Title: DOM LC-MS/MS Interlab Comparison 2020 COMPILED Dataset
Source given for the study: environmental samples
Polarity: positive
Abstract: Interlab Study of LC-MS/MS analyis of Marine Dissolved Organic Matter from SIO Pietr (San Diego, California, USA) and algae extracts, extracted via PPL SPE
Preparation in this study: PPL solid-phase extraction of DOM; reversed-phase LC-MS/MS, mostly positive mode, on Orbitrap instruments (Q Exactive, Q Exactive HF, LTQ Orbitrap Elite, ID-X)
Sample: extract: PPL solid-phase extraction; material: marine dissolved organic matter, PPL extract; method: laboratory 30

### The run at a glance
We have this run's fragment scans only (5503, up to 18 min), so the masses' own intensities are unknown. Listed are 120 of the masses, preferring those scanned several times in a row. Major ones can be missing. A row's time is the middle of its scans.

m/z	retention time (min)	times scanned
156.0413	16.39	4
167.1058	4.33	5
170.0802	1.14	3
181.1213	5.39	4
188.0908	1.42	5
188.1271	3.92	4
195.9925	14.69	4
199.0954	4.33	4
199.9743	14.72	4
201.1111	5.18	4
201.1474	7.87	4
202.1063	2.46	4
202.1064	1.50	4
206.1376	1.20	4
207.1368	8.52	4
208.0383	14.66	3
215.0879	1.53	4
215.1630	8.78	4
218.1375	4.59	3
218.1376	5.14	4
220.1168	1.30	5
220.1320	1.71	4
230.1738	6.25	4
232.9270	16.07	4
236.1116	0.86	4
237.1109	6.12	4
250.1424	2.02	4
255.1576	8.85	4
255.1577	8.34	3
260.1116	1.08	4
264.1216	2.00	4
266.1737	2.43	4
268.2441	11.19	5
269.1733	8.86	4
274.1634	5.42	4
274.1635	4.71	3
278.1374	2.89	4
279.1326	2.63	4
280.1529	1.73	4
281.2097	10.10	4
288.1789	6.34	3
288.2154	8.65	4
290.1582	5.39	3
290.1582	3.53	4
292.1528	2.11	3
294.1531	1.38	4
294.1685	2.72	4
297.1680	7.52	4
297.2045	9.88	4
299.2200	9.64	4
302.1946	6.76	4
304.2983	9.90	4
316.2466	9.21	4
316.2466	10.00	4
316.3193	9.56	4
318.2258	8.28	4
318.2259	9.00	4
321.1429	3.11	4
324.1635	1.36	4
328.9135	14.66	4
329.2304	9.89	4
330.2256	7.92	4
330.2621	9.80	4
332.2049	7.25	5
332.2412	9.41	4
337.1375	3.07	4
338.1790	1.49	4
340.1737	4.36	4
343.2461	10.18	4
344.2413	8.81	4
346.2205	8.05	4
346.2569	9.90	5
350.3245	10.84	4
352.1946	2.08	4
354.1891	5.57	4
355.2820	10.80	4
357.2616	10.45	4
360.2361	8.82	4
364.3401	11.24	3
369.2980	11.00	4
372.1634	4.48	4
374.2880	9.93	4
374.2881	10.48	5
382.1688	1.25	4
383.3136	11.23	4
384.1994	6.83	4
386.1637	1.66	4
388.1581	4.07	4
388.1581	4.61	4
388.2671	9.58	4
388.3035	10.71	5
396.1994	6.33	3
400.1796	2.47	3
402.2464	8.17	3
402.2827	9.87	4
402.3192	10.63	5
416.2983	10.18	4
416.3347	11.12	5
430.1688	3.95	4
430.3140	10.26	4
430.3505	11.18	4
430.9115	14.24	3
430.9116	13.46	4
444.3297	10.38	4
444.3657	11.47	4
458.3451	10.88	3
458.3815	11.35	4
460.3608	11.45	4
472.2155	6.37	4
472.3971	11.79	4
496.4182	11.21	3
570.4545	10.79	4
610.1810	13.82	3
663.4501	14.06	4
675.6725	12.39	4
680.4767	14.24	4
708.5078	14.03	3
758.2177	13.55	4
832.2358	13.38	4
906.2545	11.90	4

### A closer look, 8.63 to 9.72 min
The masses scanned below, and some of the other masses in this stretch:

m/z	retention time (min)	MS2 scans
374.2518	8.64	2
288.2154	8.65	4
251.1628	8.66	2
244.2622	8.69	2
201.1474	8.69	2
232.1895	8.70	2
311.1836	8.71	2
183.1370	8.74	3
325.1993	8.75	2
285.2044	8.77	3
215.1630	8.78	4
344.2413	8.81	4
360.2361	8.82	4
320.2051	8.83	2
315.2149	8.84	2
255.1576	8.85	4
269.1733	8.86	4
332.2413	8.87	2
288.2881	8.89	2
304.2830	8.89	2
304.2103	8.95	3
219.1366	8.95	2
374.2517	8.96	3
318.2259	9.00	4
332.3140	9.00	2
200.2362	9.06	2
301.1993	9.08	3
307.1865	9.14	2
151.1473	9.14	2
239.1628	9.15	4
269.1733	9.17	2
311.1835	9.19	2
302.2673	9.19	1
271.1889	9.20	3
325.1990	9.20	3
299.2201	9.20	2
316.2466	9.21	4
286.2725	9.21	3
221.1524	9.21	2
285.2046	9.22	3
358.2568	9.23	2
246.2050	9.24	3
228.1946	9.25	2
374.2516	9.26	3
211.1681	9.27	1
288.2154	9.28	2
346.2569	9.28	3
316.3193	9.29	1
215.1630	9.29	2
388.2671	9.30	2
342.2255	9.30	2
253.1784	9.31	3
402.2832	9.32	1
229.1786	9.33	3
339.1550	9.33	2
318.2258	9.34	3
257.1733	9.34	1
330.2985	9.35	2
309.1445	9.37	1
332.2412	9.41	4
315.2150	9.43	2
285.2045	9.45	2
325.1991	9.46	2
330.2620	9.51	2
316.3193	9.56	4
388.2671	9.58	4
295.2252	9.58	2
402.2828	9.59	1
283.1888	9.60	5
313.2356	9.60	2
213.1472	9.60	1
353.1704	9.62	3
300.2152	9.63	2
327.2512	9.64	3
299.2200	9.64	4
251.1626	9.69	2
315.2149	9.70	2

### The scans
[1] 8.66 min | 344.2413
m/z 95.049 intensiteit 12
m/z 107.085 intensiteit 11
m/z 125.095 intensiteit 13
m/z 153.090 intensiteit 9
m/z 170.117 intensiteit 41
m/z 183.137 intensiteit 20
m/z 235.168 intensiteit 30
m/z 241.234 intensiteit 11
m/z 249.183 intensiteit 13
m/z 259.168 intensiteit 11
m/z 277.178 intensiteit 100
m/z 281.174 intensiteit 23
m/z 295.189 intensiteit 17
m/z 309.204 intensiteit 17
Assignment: The ion is C18H34NO5+. Confidence 1.00.
Fragment ions:
309.204 C18H29O4+ (loss of H2O + NH3)
295.189 C17H27O4+
277.178 C17H25O3+
259.168 C17H23O2+
249.183 C16H25O2+
235.168 C15H23O2+
183.137 C11H19O2+
170.117 C9H16NO2+
153.090 C9H13O2+
125.095 C8H13O+
107.085 C8H11+
95.049 C6H7O+

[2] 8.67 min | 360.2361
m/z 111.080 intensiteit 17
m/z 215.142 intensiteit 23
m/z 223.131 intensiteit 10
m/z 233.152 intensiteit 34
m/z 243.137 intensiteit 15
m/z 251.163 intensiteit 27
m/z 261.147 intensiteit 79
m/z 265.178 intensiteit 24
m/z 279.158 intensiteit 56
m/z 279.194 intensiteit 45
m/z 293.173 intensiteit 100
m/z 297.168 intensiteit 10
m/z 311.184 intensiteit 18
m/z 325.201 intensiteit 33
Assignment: Ion C18H34NO6+, likely [M+NH4]+ of C18H30O6; structure open. Confidence 0.98.
Fragment ions:
311.184 C17H27O5+
297.168 C16H25O5+
293.173 C17H25O4+
279.194 C17H27O3+
279.158 C16H23O4+
265.178 C16H25O3+
261.147 C16H21O3+
251.163 C15H23O3+
243.137 C16H19O2+
233.152 C15H21O2+
215.142 C15H19O+
111.080 C7H11O+

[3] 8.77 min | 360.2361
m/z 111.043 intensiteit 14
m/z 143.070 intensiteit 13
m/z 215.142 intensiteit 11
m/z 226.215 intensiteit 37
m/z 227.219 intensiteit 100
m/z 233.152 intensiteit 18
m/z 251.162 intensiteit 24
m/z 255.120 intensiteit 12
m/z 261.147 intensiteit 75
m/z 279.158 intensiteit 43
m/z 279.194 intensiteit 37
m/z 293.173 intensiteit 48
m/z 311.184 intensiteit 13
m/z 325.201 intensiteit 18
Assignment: The ion is C18H34NO6+. Confidence 0.99.
Fragment ions:
311.184 C17H27O5+
293.173 C17H25O4+
279.194 C17H27O3+
279.158 C16H23O4+
261.147 C16H21O3+
251.162 C15H23O3+
233.152 C15H21O2+
226.215 C14H28NO+
215.142 C15H19O+
143.070 C7H11O3+
111.043 C6H7O2+

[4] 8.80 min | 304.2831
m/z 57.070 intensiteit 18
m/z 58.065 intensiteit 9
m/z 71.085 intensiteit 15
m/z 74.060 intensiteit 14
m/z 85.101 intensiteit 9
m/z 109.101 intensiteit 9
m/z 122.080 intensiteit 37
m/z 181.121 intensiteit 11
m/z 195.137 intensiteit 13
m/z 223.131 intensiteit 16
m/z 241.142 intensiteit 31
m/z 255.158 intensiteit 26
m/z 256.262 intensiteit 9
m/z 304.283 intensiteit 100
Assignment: Tentative composition C17H38NO3+. Confidence 0.67.
Candidates for C17H37NO3 [M+H]+, with the chance of each:
N,N-bis(2-hydroxyethyl)tridecan-1-amine oxide, CCCCCCCCCCCCC[N+]([O-])(CCO)CCO 0.21
something else 0.79
Fragment ions:
304.283 C17H38NO3+ precursor
256.262 C16H34NO+ (loss of CH4O2)
122.080 C4H12NO3+
109.101 C8H13+
85.101 C6H13+
74.060 C3H8NO+
71.085 C5H11+
58.065 C3H8N+
57.070 C4H9+

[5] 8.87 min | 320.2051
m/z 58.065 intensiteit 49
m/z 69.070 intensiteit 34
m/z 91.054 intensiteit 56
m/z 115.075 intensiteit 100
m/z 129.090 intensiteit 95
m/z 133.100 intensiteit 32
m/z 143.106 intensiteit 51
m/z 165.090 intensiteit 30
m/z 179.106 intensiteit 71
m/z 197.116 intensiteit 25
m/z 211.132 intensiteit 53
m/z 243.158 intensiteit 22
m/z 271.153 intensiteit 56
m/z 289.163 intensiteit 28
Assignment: Tentative composition C15H30NO6+. Confidence 0.84.
Fragment ions:
289.163 C14H25O6+ (loss of CH5N)
271.153 C14H23O5+
243.158 C13H23O4+ (loss of C2H7NO2)
211.132 C12H19O3+
165.090 C10H13O2+
143.106 C8H15O2+
133.100 C10H13+
129.090 C7H13O2+
115.075 C6H11O2+
91.054 C7H7+
69.070 C5H9+

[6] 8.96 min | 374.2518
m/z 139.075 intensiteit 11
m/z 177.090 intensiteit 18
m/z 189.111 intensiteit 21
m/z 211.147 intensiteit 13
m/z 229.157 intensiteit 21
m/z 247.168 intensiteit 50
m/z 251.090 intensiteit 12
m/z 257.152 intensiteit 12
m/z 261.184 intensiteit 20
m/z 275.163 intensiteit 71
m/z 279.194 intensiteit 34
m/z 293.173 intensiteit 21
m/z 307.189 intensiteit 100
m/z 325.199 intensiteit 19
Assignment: Tentatively dimethyl 6,12-dioxoheptadecanedioate, COC(=O)CCCCC(=O)CCCCCC(=O)CCCCC(=O)OC or a related isomer (C19H32O6, [M+NH4]+). Confidence 0.51. Likely class: Fatty Acyls.
Fragment ions:
325.199 C18H29O5+
307.189 C18H27O4+
293.173 C17H25O4+
279.194 C17H27O3+
275.163 C17H23O3+
261.184 C17H25O2+
257.152 C17H21O2+
247.168 C16H23O2+
229.157 C16H21O+
211.147 C16H19+
189.111 C9H17O4+
177.090 C11H13O2+
139.075 C8H11O2+

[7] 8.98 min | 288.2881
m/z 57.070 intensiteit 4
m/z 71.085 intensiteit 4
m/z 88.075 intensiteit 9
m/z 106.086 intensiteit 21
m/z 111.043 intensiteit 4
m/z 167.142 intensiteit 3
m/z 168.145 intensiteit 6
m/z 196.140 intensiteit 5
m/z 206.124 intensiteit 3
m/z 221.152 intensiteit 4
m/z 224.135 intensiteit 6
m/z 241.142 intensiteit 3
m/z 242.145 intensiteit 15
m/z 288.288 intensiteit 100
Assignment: The ion is C17H38NO2+.

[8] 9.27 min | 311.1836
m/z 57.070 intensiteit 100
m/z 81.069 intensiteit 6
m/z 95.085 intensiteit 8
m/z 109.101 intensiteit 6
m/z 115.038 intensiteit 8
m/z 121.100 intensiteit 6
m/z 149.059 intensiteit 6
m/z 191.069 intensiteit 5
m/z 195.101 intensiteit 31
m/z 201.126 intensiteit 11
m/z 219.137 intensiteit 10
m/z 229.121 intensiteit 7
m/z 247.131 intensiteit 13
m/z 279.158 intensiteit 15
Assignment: Ion C17H27O5+, likely [M+H]+ of C17H26O5; structure open. Confidence 0.90.
Fragment ions:
279.158 C16H23O4+ (loss of CH4O)
247.131 C15H19O3+
229.121 C15H17O2+
219.137 C14H19O2+ (loss of C3H8O3)
201.126 C14H17O+
195.101 C11H15O3+
149.059 C9H9O2+
121.100 C9H13+
115.038 C5H7O3+
109.101 C8H13+
95.085 C7H11+
81.069 C6H9+
57.070 C4H9+

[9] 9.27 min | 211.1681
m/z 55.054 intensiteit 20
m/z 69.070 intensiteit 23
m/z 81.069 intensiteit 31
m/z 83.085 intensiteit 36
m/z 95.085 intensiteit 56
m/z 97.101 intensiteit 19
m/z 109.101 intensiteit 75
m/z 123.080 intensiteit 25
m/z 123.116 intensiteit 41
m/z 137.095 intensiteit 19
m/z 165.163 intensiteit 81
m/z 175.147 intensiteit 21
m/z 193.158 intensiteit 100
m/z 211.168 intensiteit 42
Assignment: The ion is C13H23O2+. Confidence 1.00.
Fragment ions:
211.168 C13H23O2+ precursor
193.158 C13H21O+ (loss of H2O)
175.147 C13H19+ (loss of 2 H2O)
165.163 C12H21+ (loss of CH2O2)
137.095 C9H13O+ (loss of C4H10O)
123.116 C9H15+ (loss of C4H8O2)
123.080 C8H11O+ (loss of C5H12O)
109.101 C8H13+
97.101 C7H13+
95.085 C7H11+
83.085 C6H11+
81.069 C6H9+
69.070 C5H9+
55.054 C4H7+

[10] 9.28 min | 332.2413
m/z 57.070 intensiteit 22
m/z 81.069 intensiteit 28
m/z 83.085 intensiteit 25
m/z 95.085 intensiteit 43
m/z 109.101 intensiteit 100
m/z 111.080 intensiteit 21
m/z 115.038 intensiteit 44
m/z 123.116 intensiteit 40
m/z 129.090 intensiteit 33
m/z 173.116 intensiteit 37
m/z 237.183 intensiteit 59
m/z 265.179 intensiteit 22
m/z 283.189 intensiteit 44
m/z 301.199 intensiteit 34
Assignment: The ion is C17H34NO5+. Confidence 0.99.
Fragment ions:
301.199 C16H29O5+ (loss of CH5N)
283.189 C16H27O4+
265.179 C16H25O3+
237.183 C15H25O2+
173.116 C9H17O3+
129.090 C7H13O2+
123.116 C9H15+
115.038 C5H7O3+
111.080 C7H11O+
109.101 C8H13+
95.085 C7H11+
83.085 C6H11+
81.069 C6H9+
57.070 C4H9+

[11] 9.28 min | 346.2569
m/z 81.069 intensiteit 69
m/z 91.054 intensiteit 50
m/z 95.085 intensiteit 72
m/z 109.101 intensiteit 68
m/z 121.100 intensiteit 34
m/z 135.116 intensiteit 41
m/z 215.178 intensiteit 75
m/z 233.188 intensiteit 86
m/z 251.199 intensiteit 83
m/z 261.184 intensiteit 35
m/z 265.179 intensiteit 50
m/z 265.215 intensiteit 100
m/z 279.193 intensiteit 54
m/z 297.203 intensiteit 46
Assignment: The ion is C18H36NO5+. Confidence 1.00.
Fragment ions:
279.193 C17H27O3+
265.215 C17H29O2+
265.179 C16H25O3+
261.184 C17H25O2+
251.199 C16H27O2+
233.188 C16H25O+
215.178 C16H23+
135.116 C10H15+
121.100 C9H13+
109.101 C8H13+
95.085 C7H11+
91.054 C7H7+
81.069 C6H9+

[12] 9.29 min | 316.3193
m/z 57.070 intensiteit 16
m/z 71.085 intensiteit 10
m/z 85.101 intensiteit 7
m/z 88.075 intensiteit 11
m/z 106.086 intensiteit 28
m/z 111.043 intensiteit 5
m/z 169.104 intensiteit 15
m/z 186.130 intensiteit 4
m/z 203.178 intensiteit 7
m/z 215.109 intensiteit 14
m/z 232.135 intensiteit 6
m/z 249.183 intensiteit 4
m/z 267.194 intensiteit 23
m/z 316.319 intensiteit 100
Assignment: The ion is C19H42NO2+. Confidence 0.91.
Fragment ions:
316.319 C19H42NO2+ precursor
85.101 C6H13+
71.085 C5H11+
57.070 C4H9+

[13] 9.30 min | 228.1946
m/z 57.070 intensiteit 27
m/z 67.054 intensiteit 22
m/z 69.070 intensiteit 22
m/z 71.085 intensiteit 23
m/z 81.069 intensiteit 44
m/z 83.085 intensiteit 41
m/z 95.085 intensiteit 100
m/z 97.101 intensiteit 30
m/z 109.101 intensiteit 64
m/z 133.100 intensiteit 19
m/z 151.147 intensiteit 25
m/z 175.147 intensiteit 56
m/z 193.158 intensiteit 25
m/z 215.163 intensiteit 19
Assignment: The ion is C13H26NO2+. Confidence 1.00. Likely class: Fatty Acyls.
Fragment ions:
193.158 C13H21O+ (loss of H2O + NH3)
175.147 C13H19+ (loss of 2 H2O + NH3)
151.147 C11H19+ (loss of C2H7NO2)
133.100 C10H13+
109.101 C8H13+
97.101 C7H13+
95.085 C7H11+
83.085 C6H11+
81.069 C6H9+
71.085 C5H11+
69.070 C5H9+
67.054 C5H7+
57.070 C4H9+

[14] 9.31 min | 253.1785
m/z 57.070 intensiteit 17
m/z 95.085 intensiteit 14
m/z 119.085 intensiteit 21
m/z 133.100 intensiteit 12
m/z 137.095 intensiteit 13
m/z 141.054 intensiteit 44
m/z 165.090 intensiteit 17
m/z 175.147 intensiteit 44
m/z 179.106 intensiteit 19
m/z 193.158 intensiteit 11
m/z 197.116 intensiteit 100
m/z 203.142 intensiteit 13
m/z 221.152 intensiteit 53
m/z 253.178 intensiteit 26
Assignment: The ion is C15H25O3+. Confidence 1.00.
Fragment ions:
253.178 C15H25O3+ precursor
221.152 C14H21O2+ (loss of CH4O)
203.142 C14H19O+
197.116 C11H17O3+ (loss of C4H8)
193.158 C13H21O+ (loss of C2H4O2)
179.106 C11H15O2+ (loss of C4H10O)
175.147 C13H19+ (loss of C2H6O3)
165.090 C10H13O2+ (loss of C5H12O)
141.054 C7H9O3+
137.095 C9H13O+
133.100 C10H13+
119.085 C9H11+
95.085 C7H11+
57.070 C4H9+

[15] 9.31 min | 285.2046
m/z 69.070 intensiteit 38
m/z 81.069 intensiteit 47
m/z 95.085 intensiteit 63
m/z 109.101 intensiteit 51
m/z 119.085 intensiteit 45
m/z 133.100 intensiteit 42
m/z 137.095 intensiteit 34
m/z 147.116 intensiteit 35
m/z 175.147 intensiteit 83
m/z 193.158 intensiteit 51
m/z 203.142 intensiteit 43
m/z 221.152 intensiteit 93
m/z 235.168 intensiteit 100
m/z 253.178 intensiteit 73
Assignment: Ion C16H29O4+, likely [M+H]+ of C16H28O4; structure open. Confidence 0.86.
Fragment ions:
253.178 C15H25O3+ (loss of CH4O)
235.168 C15H23O2+
221.152 C14H21O2+
203.142 C14H19O+
193.158 C13H21O+ (loss of C3H8O3)
175.147 C13H19+
147.116 C11H15+
137.095 C9H13O+
133.100 C10H13+
119.085 C9H11+
109.101 C8H13+
95.085 C7H11+
81.069 C6H9+
69.070 C5H9+

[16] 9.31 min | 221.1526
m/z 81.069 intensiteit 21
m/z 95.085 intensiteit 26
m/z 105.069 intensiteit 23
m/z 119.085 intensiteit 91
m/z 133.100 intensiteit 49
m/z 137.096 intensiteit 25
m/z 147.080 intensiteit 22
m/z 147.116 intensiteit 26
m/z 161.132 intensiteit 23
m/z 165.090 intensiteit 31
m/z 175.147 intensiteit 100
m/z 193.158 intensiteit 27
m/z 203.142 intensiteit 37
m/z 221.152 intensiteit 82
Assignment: The ion is C14H21O2+. Possibly formed in the source. Confidence 1.00.
Fragment ions:
221.152 C14H21O2+ precursor
203.142 C14H19O+ (loss of H2O)
193.158 C13H21O+ (loss of CO)
175.147 C13H19+ (loss of CH2O2)
165.090 C10H13O2+ (loss of C4H8)
161.132 C12H17+ (loss of C2H4O2)
147.116 C11H15+ (loss of C3H6O2)
147.080 C10H11O+ (loss of C4H10O)
137.096 C9H13O+ (loss of C5H8O)
133.100 C10H13+ (loss of C4H8O2)
119.085 C9H11+
105.069 C8H9+
95.085 C7H11+
81.069 C6H9+

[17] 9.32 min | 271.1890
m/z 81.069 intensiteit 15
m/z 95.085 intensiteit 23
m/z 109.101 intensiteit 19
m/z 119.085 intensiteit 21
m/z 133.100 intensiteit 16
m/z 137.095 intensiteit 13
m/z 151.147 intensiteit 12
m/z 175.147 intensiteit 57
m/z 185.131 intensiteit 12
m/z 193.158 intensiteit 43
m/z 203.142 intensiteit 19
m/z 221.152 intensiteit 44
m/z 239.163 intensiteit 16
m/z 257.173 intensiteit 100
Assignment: The ion is C15H27O4+. Confidence 1.00.
Fragment ions:
257.173 C14H25O4+ (loss of CH2)
239.163 C14H23O3+ (loss of CH4O)
221.152 C14H21O2+
203.142 C14H19O+
193.158 C13H21O+ (loss of C2H6O3)
185.131 C14H17+
175.147 C13H19+
151.147 C11H19+
137.095 C9H13O+
133.100 C10H13+
119.085 C9H11+
109.101 C8H13+
95.085 C7H11+
81.069 C6H9+

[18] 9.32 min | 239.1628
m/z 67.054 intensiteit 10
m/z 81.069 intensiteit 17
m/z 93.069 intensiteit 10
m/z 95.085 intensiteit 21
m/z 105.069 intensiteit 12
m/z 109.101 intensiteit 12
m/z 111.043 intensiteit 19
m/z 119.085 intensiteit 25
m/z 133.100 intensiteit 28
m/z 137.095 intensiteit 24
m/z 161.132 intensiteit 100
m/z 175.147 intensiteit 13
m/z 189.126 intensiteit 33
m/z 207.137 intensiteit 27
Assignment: The ion is C14H23O3+. Confidence 1.00.
Fragment ions:
207.137 C13H19O2+ (loss of CH4O)
189.126 C13H17O+
175.147 C13H19+ (loss of CH2O2 + H2O)
161.132 C12H17+ (loss of C2H6O3)
137.095 C9H13O+
133.100 C10H13+
119.085 C9H11+
111.043 C6H7O2+
109.101 C8H13+
105.069 C8H9+
95.085 C7H11+
93.069 C7H9+
81.069 C6H9+
67.054 C5H7+

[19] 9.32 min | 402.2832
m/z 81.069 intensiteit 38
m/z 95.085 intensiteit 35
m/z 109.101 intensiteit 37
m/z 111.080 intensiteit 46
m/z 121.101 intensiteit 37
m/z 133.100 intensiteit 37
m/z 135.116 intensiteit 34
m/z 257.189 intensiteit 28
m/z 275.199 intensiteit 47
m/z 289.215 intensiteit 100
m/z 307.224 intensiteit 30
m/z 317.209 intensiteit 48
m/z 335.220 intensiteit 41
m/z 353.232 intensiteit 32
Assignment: Ion C21H40NO6+, likely [M+NH4]+ of C21H36O6; structure open. Confidence 0.97.
Fragment ions:
335.220 C20H31O4+
317.209 C20H29O3+
289.215 C19H29O2+
275.199 C18H27O2+
257.189 C18H25O+
135.116 C10H15+
133.100 C10H13+
121.101 C9H13+
111.080 C7H11O+
109.101 C8H13+
95.085 C7H11+
81.069 C6H9+

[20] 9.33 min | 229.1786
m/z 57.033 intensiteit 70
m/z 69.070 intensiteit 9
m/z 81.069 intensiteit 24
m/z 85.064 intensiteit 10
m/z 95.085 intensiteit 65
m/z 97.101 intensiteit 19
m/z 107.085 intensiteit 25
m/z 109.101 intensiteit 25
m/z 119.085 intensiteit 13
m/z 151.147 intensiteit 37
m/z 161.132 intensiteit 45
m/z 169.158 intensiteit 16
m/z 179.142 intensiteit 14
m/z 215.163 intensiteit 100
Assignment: The ion is C13H25O3+. Confidence 1.00. Likely class: Fatty Acyls.
Fragment ions:
215.163 C12H23O3+ (loss of CH2)
179.142 C12H19O+
169.158 C11H21O+ (loss of C2H4O2)
161.132 C12H17+
151.147 C11H19+ (loss of C2H6O3)
119.085 C9H11+
109.101 C8H13+
107.085 C8H11+
97.101 C7H13+
95.085 C7H11+
85.064 C5H9O+
81.069 C6H9+
69.070 C5H9+
57.033 C3H5O+

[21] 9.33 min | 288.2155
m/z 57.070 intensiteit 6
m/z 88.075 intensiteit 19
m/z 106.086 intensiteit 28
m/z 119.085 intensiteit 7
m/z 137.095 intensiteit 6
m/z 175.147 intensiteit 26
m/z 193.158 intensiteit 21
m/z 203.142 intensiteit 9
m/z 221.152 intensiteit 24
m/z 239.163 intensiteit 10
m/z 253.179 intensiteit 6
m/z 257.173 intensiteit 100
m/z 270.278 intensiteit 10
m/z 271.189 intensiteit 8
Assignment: The ion is C15H30NO4+. Confidence 1.00.
Fragment ions:
271.189 C15H27O4+ (loss of NH3)
257.173 C14H25O4+ (loss of CH5N)
253.179 C15H25O3+ (loss of H2O + NH3)
239.163 C14H23O3+
221.152 C14H21O2+
203.142 C14H19O+
193.158 C13H21O+
175.147 C13H19+
137.095 C9H13O+
119.085 C9H11+
57.070 C4H9+

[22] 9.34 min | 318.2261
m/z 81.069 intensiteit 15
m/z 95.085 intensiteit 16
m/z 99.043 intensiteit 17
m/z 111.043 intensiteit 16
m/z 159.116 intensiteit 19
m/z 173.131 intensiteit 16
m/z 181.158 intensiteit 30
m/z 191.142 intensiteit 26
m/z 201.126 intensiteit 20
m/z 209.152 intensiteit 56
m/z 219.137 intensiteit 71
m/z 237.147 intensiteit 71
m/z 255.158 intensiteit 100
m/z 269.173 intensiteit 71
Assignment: Ion C16H32NO5+, likely [M+NH4]+ of C16H28O5; structure open. Confidence 0.99.
Fragment ions:
269.173 C15H25O4+
255.158 C14H23O4+
237.147 C14H21O3+
219.137 C14H19O2+
209.152 C13H21O2+
201.126 C14H17O+
191.142 C13H19O+
181.158 C12H21O+
173.131 C13H17+
159.116 C12H15+
111.043 C6H7O2+
99.043 C5H7O2+
95.085 C7H11+
81.069 C6H9+

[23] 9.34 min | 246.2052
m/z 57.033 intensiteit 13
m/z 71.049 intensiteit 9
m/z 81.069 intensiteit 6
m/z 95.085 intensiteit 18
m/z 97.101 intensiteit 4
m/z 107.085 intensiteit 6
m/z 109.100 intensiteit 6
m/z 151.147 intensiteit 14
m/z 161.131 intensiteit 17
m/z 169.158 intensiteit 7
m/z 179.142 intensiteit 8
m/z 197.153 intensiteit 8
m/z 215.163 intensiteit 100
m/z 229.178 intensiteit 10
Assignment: The ion is C13H28NO3+. Confidence 1.00.
Fragment ions:
229.178 C13H25O3+ (loss of NH3)
215.163 C12H23O3+ (loss of CH5N)
197.153 C12H21O2+
179.142 C12H19O+
169.158 C11H21O+ (loss of C2H7NO2)
161.131 C12H17+
151.147 C11H19+
109.100 C8H13+
107.085 C8H11+
97.101 C7H13+
95.085 C7H11+
81.069 C6H9+
71.049 C4H7O+
57.033 C3H5O+

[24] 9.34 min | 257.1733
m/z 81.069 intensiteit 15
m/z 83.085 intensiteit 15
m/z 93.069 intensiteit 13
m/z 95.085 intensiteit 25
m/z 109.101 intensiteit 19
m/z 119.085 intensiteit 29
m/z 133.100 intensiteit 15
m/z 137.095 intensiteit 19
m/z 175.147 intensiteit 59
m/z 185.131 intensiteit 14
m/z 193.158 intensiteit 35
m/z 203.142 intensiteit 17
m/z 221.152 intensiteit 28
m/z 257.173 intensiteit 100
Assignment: The ion is C14H25O4+. Confidence 1.00. Likely class: Fatty Acyls.
Fragment ions:
257.173 C14H25O4+ precursor
221.152 C14H21O2+ (loss of 2 H2O)
203.142 C14H19O+ (loss of 3 H2O)
193.158 C13H21O+ (loss of CH2O2 + H2O)
185.131 C14H17+
175.147 C13H19+
137.095 C9H13O+
133.100 C10H13+
119.085 C9H11+
109.101 C8H13+
95.085 C7H11+
93.069 C7H9+
83.085 C6H11+
81.069 C6H9+

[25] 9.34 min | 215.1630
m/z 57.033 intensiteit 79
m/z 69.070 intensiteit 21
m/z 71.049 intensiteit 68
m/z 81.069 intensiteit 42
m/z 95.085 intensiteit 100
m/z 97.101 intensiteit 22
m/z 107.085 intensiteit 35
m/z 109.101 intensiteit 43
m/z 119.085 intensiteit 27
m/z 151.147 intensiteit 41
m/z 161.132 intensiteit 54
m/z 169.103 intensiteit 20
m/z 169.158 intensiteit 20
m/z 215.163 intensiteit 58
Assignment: The ion is C12H23O3+. Confidence 1.00.
Fragment ions:
215.163 C12H23O3+ precursor
169.158 C11H21O+ (loss of CH2O2)
161.132 C12H17+ (loss of 3 H2O)
151.147 C11H19+ (loss of CH2O2 + H2O)
119.085 C9H11+
109.101 C8H13+
107.085 C8H11+
97.101 C7H13+
95.085 C7H11+
81.069 C6H9+
71.049 C4H7O+
69.070 C5H9+
57.033 C3H5O+

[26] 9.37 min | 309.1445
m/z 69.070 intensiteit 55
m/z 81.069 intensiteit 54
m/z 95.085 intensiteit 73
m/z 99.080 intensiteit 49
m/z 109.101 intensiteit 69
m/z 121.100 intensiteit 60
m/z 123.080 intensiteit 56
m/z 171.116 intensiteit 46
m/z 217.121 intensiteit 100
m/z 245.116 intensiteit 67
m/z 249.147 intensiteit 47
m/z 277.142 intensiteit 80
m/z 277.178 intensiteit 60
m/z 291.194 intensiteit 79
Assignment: Tentative composition C15H26KO4+. This ion alone may not settle the call. Confidence 0.72.
Fragment ions:
171.116 C13H15+
123.080 C8H11O+
121.100 C9H13+
109.101 C8H13+
99.080 C6H11O+
95.085 C7H11+
81.069 C6H9+
69.070 C5H9+

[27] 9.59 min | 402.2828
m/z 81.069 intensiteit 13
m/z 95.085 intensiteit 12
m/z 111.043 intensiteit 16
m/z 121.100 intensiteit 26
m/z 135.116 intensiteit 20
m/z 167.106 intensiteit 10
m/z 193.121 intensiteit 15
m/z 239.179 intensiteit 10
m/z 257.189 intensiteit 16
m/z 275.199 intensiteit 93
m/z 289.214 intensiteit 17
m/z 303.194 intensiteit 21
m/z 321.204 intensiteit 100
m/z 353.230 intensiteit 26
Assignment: Ion C21H40NO6+, likely [M+NH4]+ of C21H36O6; structure open. Confidence 0.99.
Fragment ions:
353.230 C20H33O5+
321.204 C19H29O4+
303.194 C19H27O3+
289.214 C19H29O2+
275.199 C18H27O2+
257.189 C18H25O+
239.179 C18H23+
193.121 C12H17O2+
167.106 C10H15O2+
135.116 C10H15+
121.100 C9H13+
111.043 C6H7O2+
95.085 C7H11+
81.069 C6H9+

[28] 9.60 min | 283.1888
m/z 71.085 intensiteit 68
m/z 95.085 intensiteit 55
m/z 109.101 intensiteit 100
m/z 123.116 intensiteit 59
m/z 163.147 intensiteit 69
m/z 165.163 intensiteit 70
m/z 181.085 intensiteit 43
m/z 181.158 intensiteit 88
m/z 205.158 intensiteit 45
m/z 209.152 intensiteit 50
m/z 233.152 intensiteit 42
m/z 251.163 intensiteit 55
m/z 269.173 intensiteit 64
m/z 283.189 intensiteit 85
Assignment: The ion is C16H27O4+. Confidence 0.97.
Fragment ions:
283.189 C16H27O4+ precursor
269.173 C15H25O4+ (loss of CH2)
251.163 C15H23O3+ (loss of CH4O)
233.152 C15H21O2+
209.152 C13H21O2+ (loss of C3H6O2)
205.158 C14H21O+ (loss of C2H6O3)
181.158 C12H21O+
181.085 C10H13O3+
165.163 C12H21+
163.147 C12H19+
123.116 C9H15+
109.101 C8H13+
95.085 C7H11+
71.085 C5H11+

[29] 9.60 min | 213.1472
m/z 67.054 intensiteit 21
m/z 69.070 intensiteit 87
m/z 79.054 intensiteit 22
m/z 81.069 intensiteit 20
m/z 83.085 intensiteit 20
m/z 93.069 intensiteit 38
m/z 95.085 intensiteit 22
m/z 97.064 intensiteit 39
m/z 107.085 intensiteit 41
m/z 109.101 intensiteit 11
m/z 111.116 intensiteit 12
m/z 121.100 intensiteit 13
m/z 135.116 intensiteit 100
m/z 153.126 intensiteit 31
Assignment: The ion is C12H21O3+. Confidence 1.00.
Fragment ions:
153.126 C10H17O+ (loss of C2H4O2)
135.116 C10H15+ (loss of C2H6O3)
121.100 C9H13+ (loss of C3H8O3)
111.116 C8H15+
109.101 C8H13+
107.085 C8H11+
97.064 C6H9O+
95.085 C7H11+
93.069 C7H9+
83.085 C6H11+
81.069 C6H9+
79.054 C6H7+
69.070 C5H9+
67.054 C5H7+

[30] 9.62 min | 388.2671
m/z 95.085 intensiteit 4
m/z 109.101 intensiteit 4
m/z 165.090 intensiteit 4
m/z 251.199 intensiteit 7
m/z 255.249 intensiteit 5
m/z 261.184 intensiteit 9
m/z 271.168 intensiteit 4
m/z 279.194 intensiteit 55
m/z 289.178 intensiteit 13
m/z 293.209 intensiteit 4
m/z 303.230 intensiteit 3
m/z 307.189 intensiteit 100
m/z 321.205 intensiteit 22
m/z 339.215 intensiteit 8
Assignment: Ion C20H38NO6+, likely [M+NH4]+ of C20H34O6; structure open. Confidence 0.97.
Fragment ions:
339.215 C19H31O5+
321.205 C19H29O4+
307.189 C18H27O4+
289.178 C18H25O3+
279.194 C17H27O3+
261.184 C17H25O2+
251.199 C16H27O2+
165.090 C10H13O2+
95.085 C7H11+

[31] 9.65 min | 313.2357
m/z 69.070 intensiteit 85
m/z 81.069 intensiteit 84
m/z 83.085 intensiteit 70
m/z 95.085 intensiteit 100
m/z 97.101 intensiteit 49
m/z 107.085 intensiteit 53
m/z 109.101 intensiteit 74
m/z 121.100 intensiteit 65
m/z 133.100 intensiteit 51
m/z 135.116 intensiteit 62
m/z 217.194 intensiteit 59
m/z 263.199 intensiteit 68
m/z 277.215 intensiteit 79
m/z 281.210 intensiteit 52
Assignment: Level 3: related to the [M+H]+ ion of Nephrosteranic acid, CCCCCCCCCCCC1OC(=O)C(C)C1C(=O)O, with +CH2 (+14.0157 Da). (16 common, 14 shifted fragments) Likely C18H32O4, observed as [M+H]+. Treat the relationship as a lead only.
Fragment ions:
281.210 C17H29O3+ (loss of CH4O)
277.215 C18H29O2+ (loss of 2 H2O)
263.199 C17H27O2+
217.194 C16H25+
135.116 C10H15+
133.100 C10H13+
121.100 C9H13+
109.101 C8H13+
107.085 C8H11+
97.101 C7H13+
95.085 C7H11+
83.085 C6H11+
81.069 C6H9+
69.070 C5H9+

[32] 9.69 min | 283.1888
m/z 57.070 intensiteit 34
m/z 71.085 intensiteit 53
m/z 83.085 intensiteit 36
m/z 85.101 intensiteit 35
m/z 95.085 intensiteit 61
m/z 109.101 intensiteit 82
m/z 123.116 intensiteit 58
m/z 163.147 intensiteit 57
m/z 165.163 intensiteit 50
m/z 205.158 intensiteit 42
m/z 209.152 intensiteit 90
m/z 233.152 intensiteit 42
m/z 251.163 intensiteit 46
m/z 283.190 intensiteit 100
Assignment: The ion is C16H27O4+. Confidence 1.00.
Fragment ions:
283.190 C16H27O4+ precursor
251.163 C15H23O3+ (loss of CH4O)
233.152 C15H21O2+
209.152 C13H21O2+ (loss of C3H6O2)
205.158 C14H21O+ (loss of C2H6O3)
165.163 C12H21+
163.147 C12H19+
123.116 C9H15+
109.101 C8H13+
95.085 C7H11+
85.101 C6H13+
83.085 C6H11+
71.085 C5H11+
57.070 C4H9+

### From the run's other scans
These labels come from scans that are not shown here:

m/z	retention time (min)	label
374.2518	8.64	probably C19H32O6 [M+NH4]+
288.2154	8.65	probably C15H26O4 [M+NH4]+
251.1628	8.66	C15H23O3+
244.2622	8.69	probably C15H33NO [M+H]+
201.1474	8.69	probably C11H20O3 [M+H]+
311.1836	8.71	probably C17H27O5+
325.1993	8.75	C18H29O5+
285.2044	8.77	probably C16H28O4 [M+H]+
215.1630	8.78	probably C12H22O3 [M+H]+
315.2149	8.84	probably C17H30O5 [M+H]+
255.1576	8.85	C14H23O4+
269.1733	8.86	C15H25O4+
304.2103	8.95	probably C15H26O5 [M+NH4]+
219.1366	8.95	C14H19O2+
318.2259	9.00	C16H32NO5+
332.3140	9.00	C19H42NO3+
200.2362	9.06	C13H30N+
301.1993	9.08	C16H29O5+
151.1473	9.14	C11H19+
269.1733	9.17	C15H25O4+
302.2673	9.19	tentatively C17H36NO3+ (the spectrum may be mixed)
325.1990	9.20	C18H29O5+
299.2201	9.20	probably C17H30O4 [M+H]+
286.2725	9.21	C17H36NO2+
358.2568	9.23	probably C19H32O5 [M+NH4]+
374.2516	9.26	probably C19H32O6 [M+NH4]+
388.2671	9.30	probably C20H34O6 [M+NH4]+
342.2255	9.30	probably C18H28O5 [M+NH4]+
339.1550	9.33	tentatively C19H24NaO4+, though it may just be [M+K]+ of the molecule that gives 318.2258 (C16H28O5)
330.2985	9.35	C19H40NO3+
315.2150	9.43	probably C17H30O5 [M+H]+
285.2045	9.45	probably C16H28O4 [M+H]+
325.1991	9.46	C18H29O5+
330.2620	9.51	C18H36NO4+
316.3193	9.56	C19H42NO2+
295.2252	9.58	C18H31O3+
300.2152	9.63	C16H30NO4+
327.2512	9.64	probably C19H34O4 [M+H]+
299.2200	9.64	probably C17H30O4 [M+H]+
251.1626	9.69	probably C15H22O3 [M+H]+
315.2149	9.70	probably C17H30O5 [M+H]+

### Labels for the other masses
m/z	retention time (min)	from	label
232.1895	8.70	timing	probably [M+NH4]+ of the molecule that gives 215.1630 (C12H22O3)
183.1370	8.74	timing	probably [M+H-H2O]+ of the molecule that gives 201.1474 (C11H20O3)
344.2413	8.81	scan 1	C18H34NO5+
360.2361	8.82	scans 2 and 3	probably C18H30O6 [M+NH4]+
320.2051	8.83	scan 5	tentatively C15H30NO6+
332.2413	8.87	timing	probably [M+NH4]+ of the molecule that gives 315.2149 (C17H30O5)
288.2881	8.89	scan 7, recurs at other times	probably C17H38NO2+ (perhaps background, or a peak's tail)
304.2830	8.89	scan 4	tentatively C17H38NO3+
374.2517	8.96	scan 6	tentatively dimethyl 6,12-dioxoheptadecanedioate or an isomer, C19H32O6 [M+NH4]+
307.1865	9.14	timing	probably [M+Na]+ of the molecule that gives 285.2046 (C16H28O4)
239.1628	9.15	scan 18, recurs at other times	C14H23O3+ (perhaps background, or a peak's tail)
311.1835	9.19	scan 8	probably C17H26O5 [M+H]+
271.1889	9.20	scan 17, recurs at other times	C15H27O4+ (perhaps background, or a peak's tail)
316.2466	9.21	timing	probably [M+NH4]+ of the molecule that gives 299.2201 (C17H30O4)
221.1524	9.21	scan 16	C14H21O2+
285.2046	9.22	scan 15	probably C16H28O4 [M+H]+
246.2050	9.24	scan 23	C13H28NO3+
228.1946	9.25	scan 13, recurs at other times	C13H26NO2+ (perhaps background, or a peak's tail)
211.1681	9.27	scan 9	C13H23O2+
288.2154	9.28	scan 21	C15H30NO4+
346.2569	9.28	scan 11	C18H36NO5+
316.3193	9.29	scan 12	C19H42NO2+
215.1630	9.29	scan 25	C12H23O3+
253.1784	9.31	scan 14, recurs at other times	C15H25O3+ (perhaps background, or a peak's tail)
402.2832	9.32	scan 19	probably C21H36O6 [M+NH4]+
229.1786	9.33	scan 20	C13H25O3+
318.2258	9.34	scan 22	probably C16H28O5 [M+NH4]+
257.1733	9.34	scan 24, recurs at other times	C14H25O4+ (perhaps background, or a peak's tail)
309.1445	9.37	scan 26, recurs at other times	tentatively C15H26KO4+ (perhaps background, or a peak's tail)
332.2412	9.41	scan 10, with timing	probably [M+NH4]+ of the molecule that gives 315.2150 (C17H30O5)
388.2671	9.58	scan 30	probably C20H34O6 [M+NH4]+
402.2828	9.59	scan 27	probably C21H36O6 [M+NH4]+
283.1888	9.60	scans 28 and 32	C16H27O4+
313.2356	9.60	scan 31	probably C18H32O4 [M+H]+
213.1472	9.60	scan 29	C12H21O3+
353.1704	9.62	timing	probably [M+K]+ of the molecule that gives 315.2149 (C17H30O5)

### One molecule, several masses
- At 8.69 min, 2 masses probably come from one molecule, C11H20O3: 201.1474 [M+H]+ and 183.1370 [M+H-H2O]+.
- At 8.78 min, 2 masses probably come from one molecule, C12H22O3: 215.1630 [M+H]+ and 232.1895 [M+NH4]+.
- At 8.84 min, 2 masses probably come from one molecule, C17H30O5: 315.2149 [M+H]+ and 332.2413 [M+NH4]+.
- At 9.20 min, 2 masses probably come from one molecule, C17H30O4: 299.2201 [M+H]+ and 316.2466 [M+NH4]+.
- At 9.22 min, 2 masses probably come from one molecule, C16H28O4: 285.2046 [M+H]+ and 307.1865 [M+Na]+.
- At 9.43 min, 2 masses probably come from one molecule, C17H30O5: 315.2150 [M+H]+ and 332.2412 [M+NH4]+.
- At 9.70 min, 2 masses probably come from one molecule, C17H30O5: 315.2149 [M+H]+ and 353.1704 [M+K]+.